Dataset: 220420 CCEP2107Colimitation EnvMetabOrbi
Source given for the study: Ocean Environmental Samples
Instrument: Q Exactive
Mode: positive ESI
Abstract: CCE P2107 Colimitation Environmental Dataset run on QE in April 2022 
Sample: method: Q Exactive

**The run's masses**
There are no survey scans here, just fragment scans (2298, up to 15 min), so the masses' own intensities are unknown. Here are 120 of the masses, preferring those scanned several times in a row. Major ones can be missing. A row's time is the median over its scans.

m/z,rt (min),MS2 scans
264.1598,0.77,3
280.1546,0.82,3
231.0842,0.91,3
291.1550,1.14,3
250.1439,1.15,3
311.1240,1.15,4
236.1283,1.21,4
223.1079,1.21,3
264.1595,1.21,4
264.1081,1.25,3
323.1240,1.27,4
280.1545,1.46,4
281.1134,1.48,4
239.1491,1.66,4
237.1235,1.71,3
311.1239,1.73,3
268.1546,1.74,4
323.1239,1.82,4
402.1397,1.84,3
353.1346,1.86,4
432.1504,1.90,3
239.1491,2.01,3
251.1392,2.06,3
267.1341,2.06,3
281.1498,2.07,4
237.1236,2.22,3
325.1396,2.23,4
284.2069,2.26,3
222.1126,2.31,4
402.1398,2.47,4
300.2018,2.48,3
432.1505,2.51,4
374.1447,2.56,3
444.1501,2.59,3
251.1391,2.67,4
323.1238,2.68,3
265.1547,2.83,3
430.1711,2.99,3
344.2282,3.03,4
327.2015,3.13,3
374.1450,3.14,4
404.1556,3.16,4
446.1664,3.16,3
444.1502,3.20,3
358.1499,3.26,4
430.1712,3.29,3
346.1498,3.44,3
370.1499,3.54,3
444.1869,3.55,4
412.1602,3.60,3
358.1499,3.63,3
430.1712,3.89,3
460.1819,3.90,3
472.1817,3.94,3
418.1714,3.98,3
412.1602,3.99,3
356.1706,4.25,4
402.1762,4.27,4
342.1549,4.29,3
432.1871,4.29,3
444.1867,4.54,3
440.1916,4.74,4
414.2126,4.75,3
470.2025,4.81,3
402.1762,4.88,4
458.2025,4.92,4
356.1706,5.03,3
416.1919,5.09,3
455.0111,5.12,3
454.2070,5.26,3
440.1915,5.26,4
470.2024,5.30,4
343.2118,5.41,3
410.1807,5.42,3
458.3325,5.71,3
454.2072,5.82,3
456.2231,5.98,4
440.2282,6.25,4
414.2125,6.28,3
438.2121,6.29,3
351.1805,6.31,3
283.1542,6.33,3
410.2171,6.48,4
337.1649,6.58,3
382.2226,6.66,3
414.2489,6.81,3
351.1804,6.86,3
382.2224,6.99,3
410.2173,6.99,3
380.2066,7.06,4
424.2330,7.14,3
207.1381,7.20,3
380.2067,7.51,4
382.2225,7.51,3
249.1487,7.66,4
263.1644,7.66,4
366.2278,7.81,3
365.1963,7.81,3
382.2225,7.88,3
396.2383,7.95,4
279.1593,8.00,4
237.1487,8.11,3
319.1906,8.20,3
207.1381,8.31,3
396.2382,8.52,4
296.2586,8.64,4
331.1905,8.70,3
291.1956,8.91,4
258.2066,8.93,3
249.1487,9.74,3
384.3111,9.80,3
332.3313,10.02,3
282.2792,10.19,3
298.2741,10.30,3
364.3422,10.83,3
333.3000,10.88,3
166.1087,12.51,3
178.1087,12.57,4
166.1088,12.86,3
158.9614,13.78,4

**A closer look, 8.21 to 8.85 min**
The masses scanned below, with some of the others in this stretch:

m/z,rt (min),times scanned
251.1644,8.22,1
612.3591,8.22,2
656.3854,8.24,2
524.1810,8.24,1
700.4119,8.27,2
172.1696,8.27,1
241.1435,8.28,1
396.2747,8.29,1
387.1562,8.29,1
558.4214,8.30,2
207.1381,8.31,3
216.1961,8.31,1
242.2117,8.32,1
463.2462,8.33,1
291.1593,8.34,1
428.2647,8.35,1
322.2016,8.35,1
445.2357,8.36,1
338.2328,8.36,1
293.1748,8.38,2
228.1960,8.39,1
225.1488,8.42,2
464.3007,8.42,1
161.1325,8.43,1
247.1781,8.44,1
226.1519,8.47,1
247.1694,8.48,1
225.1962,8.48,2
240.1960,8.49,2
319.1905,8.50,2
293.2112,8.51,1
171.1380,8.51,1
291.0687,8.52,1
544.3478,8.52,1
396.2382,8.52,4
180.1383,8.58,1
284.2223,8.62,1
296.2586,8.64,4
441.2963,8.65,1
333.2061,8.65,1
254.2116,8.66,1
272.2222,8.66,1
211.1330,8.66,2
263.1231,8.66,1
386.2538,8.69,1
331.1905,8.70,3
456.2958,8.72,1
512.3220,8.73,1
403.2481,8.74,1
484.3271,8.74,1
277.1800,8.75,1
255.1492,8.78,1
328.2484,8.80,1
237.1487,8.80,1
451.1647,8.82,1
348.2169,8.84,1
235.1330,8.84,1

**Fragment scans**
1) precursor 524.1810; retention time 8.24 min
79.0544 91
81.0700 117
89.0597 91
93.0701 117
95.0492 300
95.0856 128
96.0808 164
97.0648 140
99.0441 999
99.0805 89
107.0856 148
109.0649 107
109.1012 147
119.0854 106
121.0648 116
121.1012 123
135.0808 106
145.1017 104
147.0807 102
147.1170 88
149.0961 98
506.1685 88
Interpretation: Formula candidates: C17H34NO17+, score 0.55. The first would be C17H33NO17 as [M+H]+. Under C17H34NO17+: fragments: 149.0961 C10H13O+, 147.1170 C11H15+, 147.0807 C10H11O+, 121.0648 C8H9O+, 119.0854 C9H11+, 109.1012 C8H13+, 109.0649 C7H9O+, 107.0856 C8H11+, 99.0805 C6H11O+, 99.0441 C5H7O2+, 97.0648 C6H9O+, 96.0808 C6H10N+, 95.0856 C7H11+, 95.0492 C6H7O+, 93.0701 C7H9+, 89.0597 C4H9O2+, 81.0700 C6H9+, 79.0544 C6H7+.

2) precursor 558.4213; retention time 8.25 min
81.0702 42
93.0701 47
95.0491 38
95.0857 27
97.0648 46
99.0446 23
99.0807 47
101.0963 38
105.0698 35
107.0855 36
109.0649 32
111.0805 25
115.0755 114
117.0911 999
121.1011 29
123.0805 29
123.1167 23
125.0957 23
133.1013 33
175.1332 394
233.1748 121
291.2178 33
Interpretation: Tentatively PPG (9), CC(O)COC(C)COC(C)COC(C)COC(C)COC(C)COC(C)COC(C)COC(C)CO (C27H56O10, [M+NH4]+). Estimated probability 0.64.
Possible structures for C27H56O10 [M+NH4]+ (probability): PPG (9), CC(O)COC(C)COC(C)COC(C)COC(C)COC(C)COC(C)COC(C)COC(C)CO (64%) | not listed (36%)
Annotated peaks: m/z 233.1748 C12H25O4+ | m/z 175.1332 C9H19O3+ | m/z 117.0911 C6H13O2+ | m/z 115.0755 C6H11O2+ | m/z 99.0807 C6H11O+ | m/z 97.0648 C6H9O+ | m/z 93.0701 C7H9+ | m/z 81.0702 C6H9+

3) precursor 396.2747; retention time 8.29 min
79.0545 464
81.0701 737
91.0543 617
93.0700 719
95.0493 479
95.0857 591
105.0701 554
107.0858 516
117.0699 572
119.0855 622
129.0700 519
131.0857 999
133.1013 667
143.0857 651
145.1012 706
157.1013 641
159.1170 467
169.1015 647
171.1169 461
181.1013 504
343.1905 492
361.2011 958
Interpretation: C22H38NO5+; most likely C22H34O5 as [M+NH4]+. No structure assigned. Estimated probability 0.86.
Annotated peaks: m/z 181.1013 C14H13+ | m/z 171.1169 C13H15+ | m/z 169.1015 C13H13+ | m/z 159.1170 C12H15+ | m/z 157.1013 C12H13+ | m/z 143.0857 C11H11+ | m/z 131.0857 C10H11+ | m/z 129.0700 C10H9+ | m/z 119.0855 C9H11+ | m/z 117.0699 C9H9+ | m/z 107.0858 C8H11+ | m/z 105.0701 C8H9+ | m/z 95.0857 C7H11+ | m/z 95.0493 C6H7O+ | m/z 93.0700 C7H9+ | m/z 91.0543 C7H7+ | m/z 81.0701 C6H9+ | m/z 79.0545 C6H7+

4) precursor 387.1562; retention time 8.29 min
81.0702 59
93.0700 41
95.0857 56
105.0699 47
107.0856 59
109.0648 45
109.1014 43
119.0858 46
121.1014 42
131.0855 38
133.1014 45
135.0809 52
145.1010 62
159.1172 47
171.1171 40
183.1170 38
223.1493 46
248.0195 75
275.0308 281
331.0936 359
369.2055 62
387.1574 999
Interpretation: Formula candidates: C21H27N2OS2+, score 0.17. Neutral losses: C4H8 to 331.0936. Small ions: 171.1171 C13H15+, 159.1172 C12H15+, 131.0855 C10H11+, 119.0858 C9H11+, 109.1014 C8H13+, 109.0648 C7H9O+, 107.0856 C8H11+, 105.0699 C8H9+, 95.0857 C7H11+, 93.0700 C7H9+, 81.0702 C6H9+.

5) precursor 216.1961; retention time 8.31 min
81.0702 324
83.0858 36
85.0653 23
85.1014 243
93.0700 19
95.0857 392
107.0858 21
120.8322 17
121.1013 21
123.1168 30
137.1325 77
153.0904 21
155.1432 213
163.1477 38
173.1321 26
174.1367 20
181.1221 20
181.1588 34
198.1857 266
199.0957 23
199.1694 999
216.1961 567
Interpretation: Tentatively NAE 10:0, CCCCCCCCCC(=O)NCCO or a related isomer (C12H25NO2, [M+H]+). Estimated probability 0.50. Class: Organonitrogen compounds.
Possible structures for C12H25NO2 [M+H]+ (probability): NAE 10:0, CCCCCCCCCC(=O)NCCO (39%) | 2-aminoethyl decanoate, CCCCCCCCCC(=O)OCCN (7%) | not listed (54%)
Annotated peaks: m/z 216.1961 precursor | m/z 199.1694 C12H23O2+ (NH3 lost) | m/z 198.1857 C12H24NO+ (H2O lost) | m/z 155.1432 C10H19O+ (C2H7NO lost) | m/z 137.1325 C10H17+ | m/z 95.0857 C7H11+ | m/z 85.1014 C6H13+ | m/z 81.0702 C6H9+

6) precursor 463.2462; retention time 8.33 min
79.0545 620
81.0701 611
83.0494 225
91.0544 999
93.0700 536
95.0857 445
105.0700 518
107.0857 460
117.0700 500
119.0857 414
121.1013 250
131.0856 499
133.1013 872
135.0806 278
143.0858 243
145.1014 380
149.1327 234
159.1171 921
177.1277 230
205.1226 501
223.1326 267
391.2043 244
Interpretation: Formula candidates: C22H40O8P+, score 0.61. The first would be C22H39O8P as [M+H]+. Under C22H40O8P+: peaks explained: 391.2043 C22H32O4P+, 223.1326 C13H19O3+, 205.1226 C13H17O2+, 177.1277 C12H17O+, 159.1171 C12H15+, 149.1327 C11H17+, 143.0858 C11H11+, 131.0856 C10H11+, 119.0857 C9H11+, 117.0700 C9H9+, 107.0857 C8H11+, 105.0700 C8H9+, 95.0857 C7H11+, 93.0700 C7H9+, 91.0544 C7H7+, 83.0494 C5H7O+, 81.0701 C6H9+, 79.0545 C6H7+.

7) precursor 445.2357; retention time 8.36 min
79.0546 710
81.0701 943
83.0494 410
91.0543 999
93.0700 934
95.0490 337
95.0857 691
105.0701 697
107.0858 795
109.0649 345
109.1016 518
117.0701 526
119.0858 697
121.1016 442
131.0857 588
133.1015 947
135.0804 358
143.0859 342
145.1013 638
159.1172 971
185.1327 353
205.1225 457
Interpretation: Formula candidates: C22H38O7P+, score 0.30. Small ions: 159.1172 C12H15+, 143.0859 C11H11+, 131.0857 C10H11+, 119.0858 C9H11+, 117.0701 C9H9+, 109.1016 C8H13+, 109.0649 C7H9O+, 107.0858 C8H11+, 105.0701 C8H9+, 95.0857 C7H11+, 95.0490 C6H7O+, 93.0700 C7H9+, 91.0543 C7H7+, 83.0494 C5H7O+, 81.0701 C6H9+, 79.0546 C6H7+.

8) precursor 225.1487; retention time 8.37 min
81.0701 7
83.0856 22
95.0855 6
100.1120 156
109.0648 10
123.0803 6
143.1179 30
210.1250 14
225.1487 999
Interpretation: Composition C13H21O3+; not identified further. A better scan would help confirm this.

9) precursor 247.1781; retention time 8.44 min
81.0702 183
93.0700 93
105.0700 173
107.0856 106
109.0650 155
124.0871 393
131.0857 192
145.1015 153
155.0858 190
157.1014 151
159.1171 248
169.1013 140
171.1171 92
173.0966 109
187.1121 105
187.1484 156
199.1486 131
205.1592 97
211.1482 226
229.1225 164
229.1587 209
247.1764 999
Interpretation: Small ions: 109.0650 C7H9O+, 107.0856 C8H11+, 93.0700 C7H9+, 81.0702 C6H9+.

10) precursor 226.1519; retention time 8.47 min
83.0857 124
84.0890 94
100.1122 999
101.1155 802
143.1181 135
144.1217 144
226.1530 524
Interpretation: Composition C13H21O3+; not identified further. What was isolated is the M+1 isotope of that ion.

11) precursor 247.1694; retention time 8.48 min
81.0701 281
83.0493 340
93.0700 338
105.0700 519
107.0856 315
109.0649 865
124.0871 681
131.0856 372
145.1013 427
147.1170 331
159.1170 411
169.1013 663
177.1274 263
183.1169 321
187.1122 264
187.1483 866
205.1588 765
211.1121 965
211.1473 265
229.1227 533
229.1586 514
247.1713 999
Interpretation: Possibly a dimer of the ion at 124.0871. Neutral losses: H2O to 229.1586, 2 H2O to 211.1473, C2H2O to 205.1588, C2H4O2 to 187.1483. Small ions: 159.1170 C12H15+, 147.1170 C11H15+, 131.0856 C10H11+, 109.0649 C7H9O+, 107.0856 C8H11+, 105.0700 C8H9+, 93.0700 C7H9+, 83.0493 C5H7O+, 81.0701 C6H9+.

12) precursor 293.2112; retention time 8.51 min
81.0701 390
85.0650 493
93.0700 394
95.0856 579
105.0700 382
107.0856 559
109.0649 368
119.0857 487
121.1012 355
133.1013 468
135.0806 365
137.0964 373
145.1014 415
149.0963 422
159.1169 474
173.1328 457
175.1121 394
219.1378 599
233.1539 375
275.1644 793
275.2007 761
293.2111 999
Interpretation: C18H29O3+; most likely C18H28O3 as [M+H]+. No structure assigned. Estimated probability 0.71.
Annotated peaks: m/z 293.2111 precursor | m/z 275.2007 C18H27O2+ (H2O lost) | m/z 233.1539 C15H21O2+ (C3H8O lost) | m/z 219.1378 C14H19O2+ (C4H10O lost) | m/z 175.1121 C12H15O+ | m/z 173.1328 C13H17+ | m/z 159.1169 C12H15+ | m/z 149.0963 C10H13O+ | m/z 137.0964 C9H13O+ | m/z 119.0857 C9H11+ | m/z 109.0649 C7H9O+ | m/z 107.0856 C8H11+ | m/z 105.0700 C8H9+ | m/z 95.0856 C7H11+ | m/z 93.0700 C7H9+ | m/z 85.0650 C5H9O+ | m/z 81.0701 C6H9+

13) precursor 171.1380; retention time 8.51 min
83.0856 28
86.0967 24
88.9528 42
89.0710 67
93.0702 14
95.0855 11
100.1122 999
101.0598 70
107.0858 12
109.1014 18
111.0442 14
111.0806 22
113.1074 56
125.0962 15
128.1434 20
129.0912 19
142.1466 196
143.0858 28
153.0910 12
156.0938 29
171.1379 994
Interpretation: C10H19O2+; most likely C10H18O2 as [M+H]+. No structure assigned. Much of the strong signal is not assigned to this ion.

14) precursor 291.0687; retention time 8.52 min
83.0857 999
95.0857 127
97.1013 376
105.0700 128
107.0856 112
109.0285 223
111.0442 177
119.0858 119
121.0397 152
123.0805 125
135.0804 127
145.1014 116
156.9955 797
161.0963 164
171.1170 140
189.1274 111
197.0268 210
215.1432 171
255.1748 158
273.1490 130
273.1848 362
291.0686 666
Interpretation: Ion formula probably C15H15O4S+. Estimated probability 0.78.
Annotated peaks: m/z 291.0686 precursor | m/z 197.0268 C9H9O3S+ (C6H6O lost) | m/z 171.1170 C13H15+ | m/z 161.0963 C11H13O+ | m/z 156.9955 C6H5O3S+ | m/z 123.0805 C8H11O+ | m/z 119.0858 C9H11+ | m/z 111.0442 C6H7O2+ | m/z 109.0285 C6H5O2+ | m/z 107.0856 C8H11+ | m/z 105.0700 C8H9+ | m/z 95.0857 C7H11+

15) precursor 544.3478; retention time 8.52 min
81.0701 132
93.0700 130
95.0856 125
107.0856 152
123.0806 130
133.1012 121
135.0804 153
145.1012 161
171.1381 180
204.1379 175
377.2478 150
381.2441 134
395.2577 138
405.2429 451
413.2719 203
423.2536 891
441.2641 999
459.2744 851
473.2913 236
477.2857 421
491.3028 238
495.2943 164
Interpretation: C28H50NO9+; most likely C28H46O9 as [M+NH4]+. No structure assigned. Estimated probability 0.96.
Annotated peaks: m/z 495.2943 C27H43O8+ | m/z 477.2857 C27H41O7+ | m/z 473.2913 C28H41O6+ | m/z 459.2744 C27H39O6+ | m/z 441.2641 C27H37O5+ | m/z 395.2577 C26H35O3+ | m/z 204.1379 C13H18NO+ | m/z 171.1381 C10H19O2+ | m/z 123.0806 C8H11O+ | m/z 107.0856 C8H11+ | m/z 95.0856 C7H11+ | m/z 93.0700 C7H9+ | m/z 81.0701 C6H9+

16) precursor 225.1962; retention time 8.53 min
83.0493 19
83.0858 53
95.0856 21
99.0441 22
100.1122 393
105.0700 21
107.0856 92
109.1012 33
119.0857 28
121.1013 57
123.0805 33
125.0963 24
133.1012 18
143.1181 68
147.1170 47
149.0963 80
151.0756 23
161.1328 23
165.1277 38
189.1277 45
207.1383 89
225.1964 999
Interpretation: [M+H]+ of C13H24N2O, probably Dicyclohexylurea, O=C(NC1CCCCC1)NC1CCCCC1. Estimated probability 0.70.
Possible structures for C13H24N2O [M+H]+ (probability): Dicyclohexylurea, O=C(NC1CCCCC1)NC1CCCCC1 (70%) | not listed (30%)
Annotated peaks: m/z 225.1964 precursor | m/z 165.1277 C11H17O+ (C2H8N2 lost) | m/z 161.1328 C12H17+ | m/z 147.1170 C11H15+ | m/z 143.1181 C7H15N2O+ (piece *NC(=O)NC1CCCCC1) | m/z 125.0963 C8H13O+ | m/z 123.0805 C8H11O+ | m/z 119.0857 C9H11+ | m/z 109.1012 C8H13+ | m/z 107.0856 C8H11+ | m/z 105.0700 C8H9+ | m/z 100.1122 C6H14N+ (piece *NC1CCCCC1) | m/z 95.0856 C7H11+ | m/z 83.0858 C6H11+ (piece *C1CCCCC1) | m/z 83.0493 C5H7O+

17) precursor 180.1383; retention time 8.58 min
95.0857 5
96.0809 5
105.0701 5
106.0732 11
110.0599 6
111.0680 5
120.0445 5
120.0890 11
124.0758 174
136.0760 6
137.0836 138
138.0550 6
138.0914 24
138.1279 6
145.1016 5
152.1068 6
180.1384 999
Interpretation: Composition C11H18NO+; not identified further. Estimated probability 1.00.
Annotated peaks: m/z 180.1384 precursor | m/z 138.0914 C8H12NO+ (C3H6 lost) | m/z 137.0836 C8H11NO+• | m/z 124.0758 C7H10NO+ (C4H8 lost)

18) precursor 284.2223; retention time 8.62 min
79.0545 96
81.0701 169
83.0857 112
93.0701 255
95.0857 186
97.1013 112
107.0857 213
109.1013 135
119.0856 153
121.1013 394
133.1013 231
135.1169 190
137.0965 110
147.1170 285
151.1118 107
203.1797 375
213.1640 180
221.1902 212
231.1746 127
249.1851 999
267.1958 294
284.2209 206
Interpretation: Composition C16H30NO3+; not identified further. Estimated probability 1.00.
Annotated peaks: m/z 284.2209 precursor | m/z 267.1958 C16H27O3+ (NH3 lost) | m/z 249.1851 C16H25O2+ (H2O + NH3 lost) | m/z 231.1746 C16H23O+ (2 H2O + NH3 lost) | m/z 221.1902 C15H25O+ (CH5NO2 lost) | m/z 213.1640 C16H21+ | m/z 203.1797 C15H23+ | m/z 151.1118 C10H15O+ | m/z 147.1170 C11H15+ | m/z 137.0965 C9H13O+ | m/z 135.1169 C10H15+ | m/z 119.0856 C9H11+ | m/z 109.1013 C8H13+ | m/z 107.0857 C8H11+ | m/z 97.1013 C7H13+ | m/z 95.0857 C7H11+ | m/z 93.0701 C7H9+ | m/z 83.0857 C6H11+ | m/z 81.0701 C6H9+ | m/z 79.0545 C6H7+

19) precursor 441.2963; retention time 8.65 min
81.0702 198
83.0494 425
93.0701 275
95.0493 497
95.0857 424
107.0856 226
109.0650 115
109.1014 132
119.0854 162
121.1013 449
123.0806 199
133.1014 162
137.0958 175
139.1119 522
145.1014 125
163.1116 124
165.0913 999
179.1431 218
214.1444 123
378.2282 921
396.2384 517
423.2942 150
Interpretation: Ion formula probably C23H41N2O6+. This ion alone may not settle the call. Estimated probability 0.58.
Annotated peaks: m/z 396.2384 C21H34NO6+ (C2H7N lost) | m/z 378.2282 C21H32NO5+ | m/z 214.1444 C11H20NO3+ | m/z 179.1431 C12H19O+ | m/z 165.0913 C10H13O2+ | m/z 163.1116 C11H15O+ | m/z 139.1119 C9H15O+ | m/z 137.0958 C9H13O+ | m/z 123.0806 C8H11O+ | m/z 119.0854 C9H11+ | m/z 109.1014 C8H13+ | m/z 109.0650 C7H9O+ | m/z 107.0856 C8H11+ | m/z 95.0857 C7H11+ | m/z 95.0493 C6H7O+ | m/z 93.0701 C7H9+ | m/z 83.0494 C5H7O+ | m/z 81.0702 C6H9+

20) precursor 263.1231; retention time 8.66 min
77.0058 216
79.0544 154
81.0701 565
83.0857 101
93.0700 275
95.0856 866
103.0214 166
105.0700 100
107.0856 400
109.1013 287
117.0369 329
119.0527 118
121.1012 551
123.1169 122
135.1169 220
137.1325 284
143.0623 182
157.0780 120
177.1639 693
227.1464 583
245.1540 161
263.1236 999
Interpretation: Ion formula probably C13H24ClOS+. Estimated probability 0.53.
Annotated peaks: m/z 263.1236 precursor | m/z 227.1464 C13H23OS+ (HCl lost) | m/z 177.1639 C13H21+ | m/z 157.0780 C9H14Cl+ | m/z 143.0623 C8H12Cl+ | m/z 137.1325 C10H17+ | m/z 135.1169 C10H15+ | m/z 123.1169 C9H15+ | m/z 119.0527 C5H11OS+ | m/z 117.0369 C5H9OS+ | m/z 109.1013 C8H13+ | m/z 107.0856 C8H11+ | m/z 105.0700 C8H9+ | m/z 103.0214 C4H7OS+ | m/z 95.0856 C7H11+ | m/z 93.0700 C7H9+ | m/z 83.0857 C6H11+ | m/z 81.0701 C6H9+ | m/z 79.0544 C6H7+ | m/z 77.0058 C2H5OS+

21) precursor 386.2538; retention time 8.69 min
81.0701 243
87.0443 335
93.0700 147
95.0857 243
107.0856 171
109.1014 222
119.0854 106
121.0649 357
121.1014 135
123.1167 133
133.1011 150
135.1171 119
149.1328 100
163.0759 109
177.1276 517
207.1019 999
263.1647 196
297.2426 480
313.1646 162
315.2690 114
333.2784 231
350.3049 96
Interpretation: Tentatively Cc1cc(CCC(=O)OCCOCCOCCO)cc(C(C)(C)C)c1O (C20H32O6, [M+NH4]+). Estimated probability 0.53. Class: Benzene and substituted derivatives.
Possible structures for C20H32O6 [M+NH4]+ (probability): Cc1cc(CCC(=O)OCCOCCOCCO)cc(C(C)(C)C)c1O (53%) | not listed (47%)
Annotated peaks: m/z 313.1646 C16H25O6+ (C4H11N lost) | m/z 297.2426 C18H33O3+ (C2H3NO3 lost) | m/z 207.1019 C12H15O3+ | m/z 177.1276 C12H17O+ | m/z 163.0759 C10H11O2+ | m/z 149.1328 C11H17+ | m/z 135.1171 C10H15+ | m/z 123.1167 C9H15+ | m/z 121.0649 C8H9O+ | m/z 119.0854 C9H11+ | m/z 109.1014 C8H13+ | m/z 107.0856 C8H11+ | m/z 95.0857 C7H11+ | m/z 93.0700 C7H9+ | m/z 87.0443 C4H7O2+ | m/z 81.0701 C6H9+

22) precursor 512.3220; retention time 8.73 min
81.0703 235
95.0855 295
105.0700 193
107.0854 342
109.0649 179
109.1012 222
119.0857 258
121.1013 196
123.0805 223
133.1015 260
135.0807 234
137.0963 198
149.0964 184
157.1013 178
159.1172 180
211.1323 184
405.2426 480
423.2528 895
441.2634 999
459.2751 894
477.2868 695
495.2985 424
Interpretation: C27H46NO8+; most likely C27H42O8 as [M+NH4]+. No structure assigned. Estimated probability 0.98.
Annotated peaks: m/z 459.2751 C27H39O6+ (2 H2O + NH3 lost) | m/z 441.2634 C27H37O5+ | m/z 423.2528 C27H35O4+ | m/z 211.1323 C12H19O3+ | m/z 159.1172 C12H15+ | m/z 157.1013 C12H13+ | m/z 149.0964 C10H13O+ | m/z 137.0963 C9H13O+ | m/z 123.0805 C8H11O+ | m/z 119.0857 C9H11+ | m/z 109.1012 C8H13+ | m/z 109.0649 C7H9O+ | m/z 107.0854 C8H11+ | m/z 105.0700 C8H9+ | m/z 95.0855 C7H11+ | m/z 81.0703 C6H9+

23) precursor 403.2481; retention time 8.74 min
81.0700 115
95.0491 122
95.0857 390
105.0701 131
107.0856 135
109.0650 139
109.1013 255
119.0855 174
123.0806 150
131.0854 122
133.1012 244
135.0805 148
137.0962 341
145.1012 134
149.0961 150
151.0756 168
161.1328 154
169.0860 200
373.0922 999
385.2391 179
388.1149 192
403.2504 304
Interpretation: C24H35O5+; most likely C24H34O5 as [M+H]+. No structure assigned. Estimated probability 0.81.
Annotated peaks: m/z 403.2504 precursor | m/z 169.0860 C9H13O3+ | m/z 161.1328 C12H17+ | m/z 151.0756 C9H11O2+ | m/z 149.0961 C10H13O+ | m/z 137.0962 C9H13O+ | m/z 131.0854 C10H11+ | m/z 123.0806 C8H11O+ | m/z 119.0855 C9H11+ | m/z 109.1013 C8H13+ | m/z 109.0650 C7H9O+ | m/z 107.0856 C8H11+ | m/z 105.0701 C8H9+ | m/z 95.0857 C7H11+ | m/z 95.0491 C6H7O+ | m/z 81.0700 C6H9+

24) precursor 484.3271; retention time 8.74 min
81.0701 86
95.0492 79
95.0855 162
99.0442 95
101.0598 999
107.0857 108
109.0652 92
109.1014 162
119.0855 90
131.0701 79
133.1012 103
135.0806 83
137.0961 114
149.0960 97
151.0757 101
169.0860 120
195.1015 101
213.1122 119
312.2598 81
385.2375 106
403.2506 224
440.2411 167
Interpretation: Ion formula probably C26H46NO7+. Estimated probability 0.58.
Annotated peaks: m/z 385.2375 C24H33O4+ | m/z 213.1122 C11H17O4+ | m/z 195.1015 C11H15O3+ | m/z 169.0860 C9H13O3+ | m/z 151.0757 C9H11O2+ | m/z 149.0960 C10H13O+ | m/z 137.0961 C9H13O+ | m/z 131.0701 C6H11O3+ | m/z 119.0855 C9H11+ | m/z 109.1014 C8H13+ | m/z 109.0652 C7H9O+ | m/z 107.0857 C8H11+ | m/z 101.0598 C5H9O2+ | m/z 99.0442 C5H7O2+ | m/z 95.0855 C7H11+ | m/z 95.0492 C6H7O+ | m/z 81.0701 C6H9+

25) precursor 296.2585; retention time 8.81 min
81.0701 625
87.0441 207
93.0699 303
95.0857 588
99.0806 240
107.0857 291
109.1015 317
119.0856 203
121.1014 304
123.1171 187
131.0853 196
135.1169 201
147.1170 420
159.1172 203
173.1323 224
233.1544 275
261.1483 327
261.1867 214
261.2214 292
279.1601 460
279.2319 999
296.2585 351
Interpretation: Composition C18H34NO2+; not identified further. Estimated probability 1.00.
Annotated peaks: m/z 296.2585 precursor | m/z 279.2319 C18H31O2+ (NH3 lost) | m/z 261.2214 C18H29O+ (H2O + NH3 lost) | m/z 159.1172 C12H15+ | m/z 147.1170 C11H15+ | m/z 135.1169 C10H15+ | m/z 131.0853 C10H11+ | m/z 123.1171 C9H15+ | m/z 119.0856 C9H11+ | m/z 109.1015 C8H13+ | m/z 107.0857 C8H11+ | m/z 99.0806 C6H11O+ | m/z 95.0857 C7H11+ | m/z 93.0699 C7H9+ | m/z 87.0441 C4H7O2+ | m/z 81.0701 C6H9+

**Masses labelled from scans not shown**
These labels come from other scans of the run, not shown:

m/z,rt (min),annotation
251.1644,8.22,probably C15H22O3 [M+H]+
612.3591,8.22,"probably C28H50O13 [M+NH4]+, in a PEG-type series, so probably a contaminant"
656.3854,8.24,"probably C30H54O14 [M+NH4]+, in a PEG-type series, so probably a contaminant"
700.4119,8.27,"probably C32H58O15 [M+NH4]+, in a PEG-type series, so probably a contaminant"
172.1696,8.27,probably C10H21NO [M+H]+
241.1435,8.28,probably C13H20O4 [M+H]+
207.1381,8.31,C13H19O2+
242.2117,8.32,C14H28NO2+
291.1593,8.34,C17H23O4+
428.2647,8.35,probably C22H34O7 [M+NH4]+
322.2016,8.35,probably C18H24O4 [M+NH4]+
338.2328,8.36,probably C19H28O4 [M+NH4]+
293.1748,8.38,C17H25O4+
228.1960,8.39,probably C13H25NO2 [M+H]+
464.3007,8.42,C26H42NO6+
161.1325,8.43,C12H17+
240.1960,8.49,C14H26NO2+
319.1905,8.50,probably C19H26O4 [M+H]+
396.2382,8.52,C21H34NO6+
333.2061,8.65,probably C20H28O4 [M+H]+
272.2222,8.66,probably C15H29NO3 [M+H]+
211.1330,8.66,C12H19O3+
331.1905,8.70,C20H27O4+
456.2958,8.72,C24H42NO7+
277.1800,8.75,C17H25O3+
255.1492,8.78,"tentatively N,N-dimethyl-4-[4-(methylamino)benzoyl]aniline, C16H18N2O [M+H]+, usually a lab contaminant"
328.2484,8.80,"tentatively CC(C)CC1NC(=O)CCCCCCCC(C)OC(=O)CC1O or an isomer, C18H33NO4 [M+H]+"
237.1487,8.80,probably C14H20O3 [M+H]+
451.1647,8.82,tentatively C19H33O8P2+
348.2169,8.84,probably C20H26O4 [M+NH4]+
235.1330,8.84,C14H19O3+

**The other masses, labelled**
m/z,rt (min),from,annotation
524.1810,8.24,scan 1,unknown
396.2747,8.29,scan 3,probably C22H34O5 [M+NH4]+
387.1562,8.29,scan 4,unknown
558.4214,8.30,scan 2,"tentatively PPG (9), C27H56O10 [M+NH4]+, usually a lab contaminant"
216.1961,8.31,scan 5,"tentatively NAE 10:0 or an isomer, C12H25NO2 [M+H]+"
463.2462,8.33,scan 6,unknown
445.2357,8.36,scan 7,unknown
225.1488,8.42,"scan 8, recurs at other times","probably C13H21O3+ (perhaps background, or a peak's tail)"
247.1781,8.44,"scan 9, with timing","probably [M+Na]+ of the molecule that gives 225.1962 (likely Dicyclohexylurea), usually a lab contaminant"
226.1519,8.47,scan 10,perhaps an isotope peak of C13H21O3+
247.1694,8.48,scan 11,unknown
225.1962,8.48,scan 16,"likely Dicyclohexylurea, C13H24N2O [M+H]+, usually a lab contaminant"
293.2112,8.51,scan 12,probably C18H28O3 [M+H]+
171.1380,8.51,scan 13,probably C10H18O2 [M+H]+ (the spectrum may be mixed)
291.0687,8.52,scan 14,tentatively C15H15O4S+
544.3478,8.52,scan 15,probably C28H46O9 [M+NH4]+
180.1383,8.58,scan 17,C11H18NO+
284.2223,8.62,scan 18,C16H30NO3+
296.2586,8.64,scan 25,C18H34NO2+
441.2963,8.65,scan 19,tentatively C23H41N2O6+
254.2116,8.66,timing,probably [M+H-H2O]+ of the molecule that gives 272.2222 (C15H29NO3)
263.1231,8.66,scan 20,tentatively C13H24ClOS+
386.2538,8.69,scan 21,"tentatively Cc1cc(CCC(=O)OCCOCCOCCO)cc(C(C)(C)C)c1O, C20H32O6 [M+NH4]+, usually a lab contaminant"
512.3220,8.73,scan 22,probably C27H42O8 [M+NH4]+
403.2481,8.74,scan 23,probably C24H34O5 [M+H]+
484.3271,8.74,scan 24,tentatively C26H46NO7+

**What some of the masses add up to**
- At 8.48 min, 2 masses probably come from one molecule, likely Dicyclohexylurea (C13H24N2O), usually a lab contaminant: 225.1962 [M+H]+ and 247.1781 [M+Na]+.
- At 8.66 min, 2 masses probably come from one molecule, C15H29NO3: 272.2222 [M+H]+ and 254.2116 [M+H-H2O]+.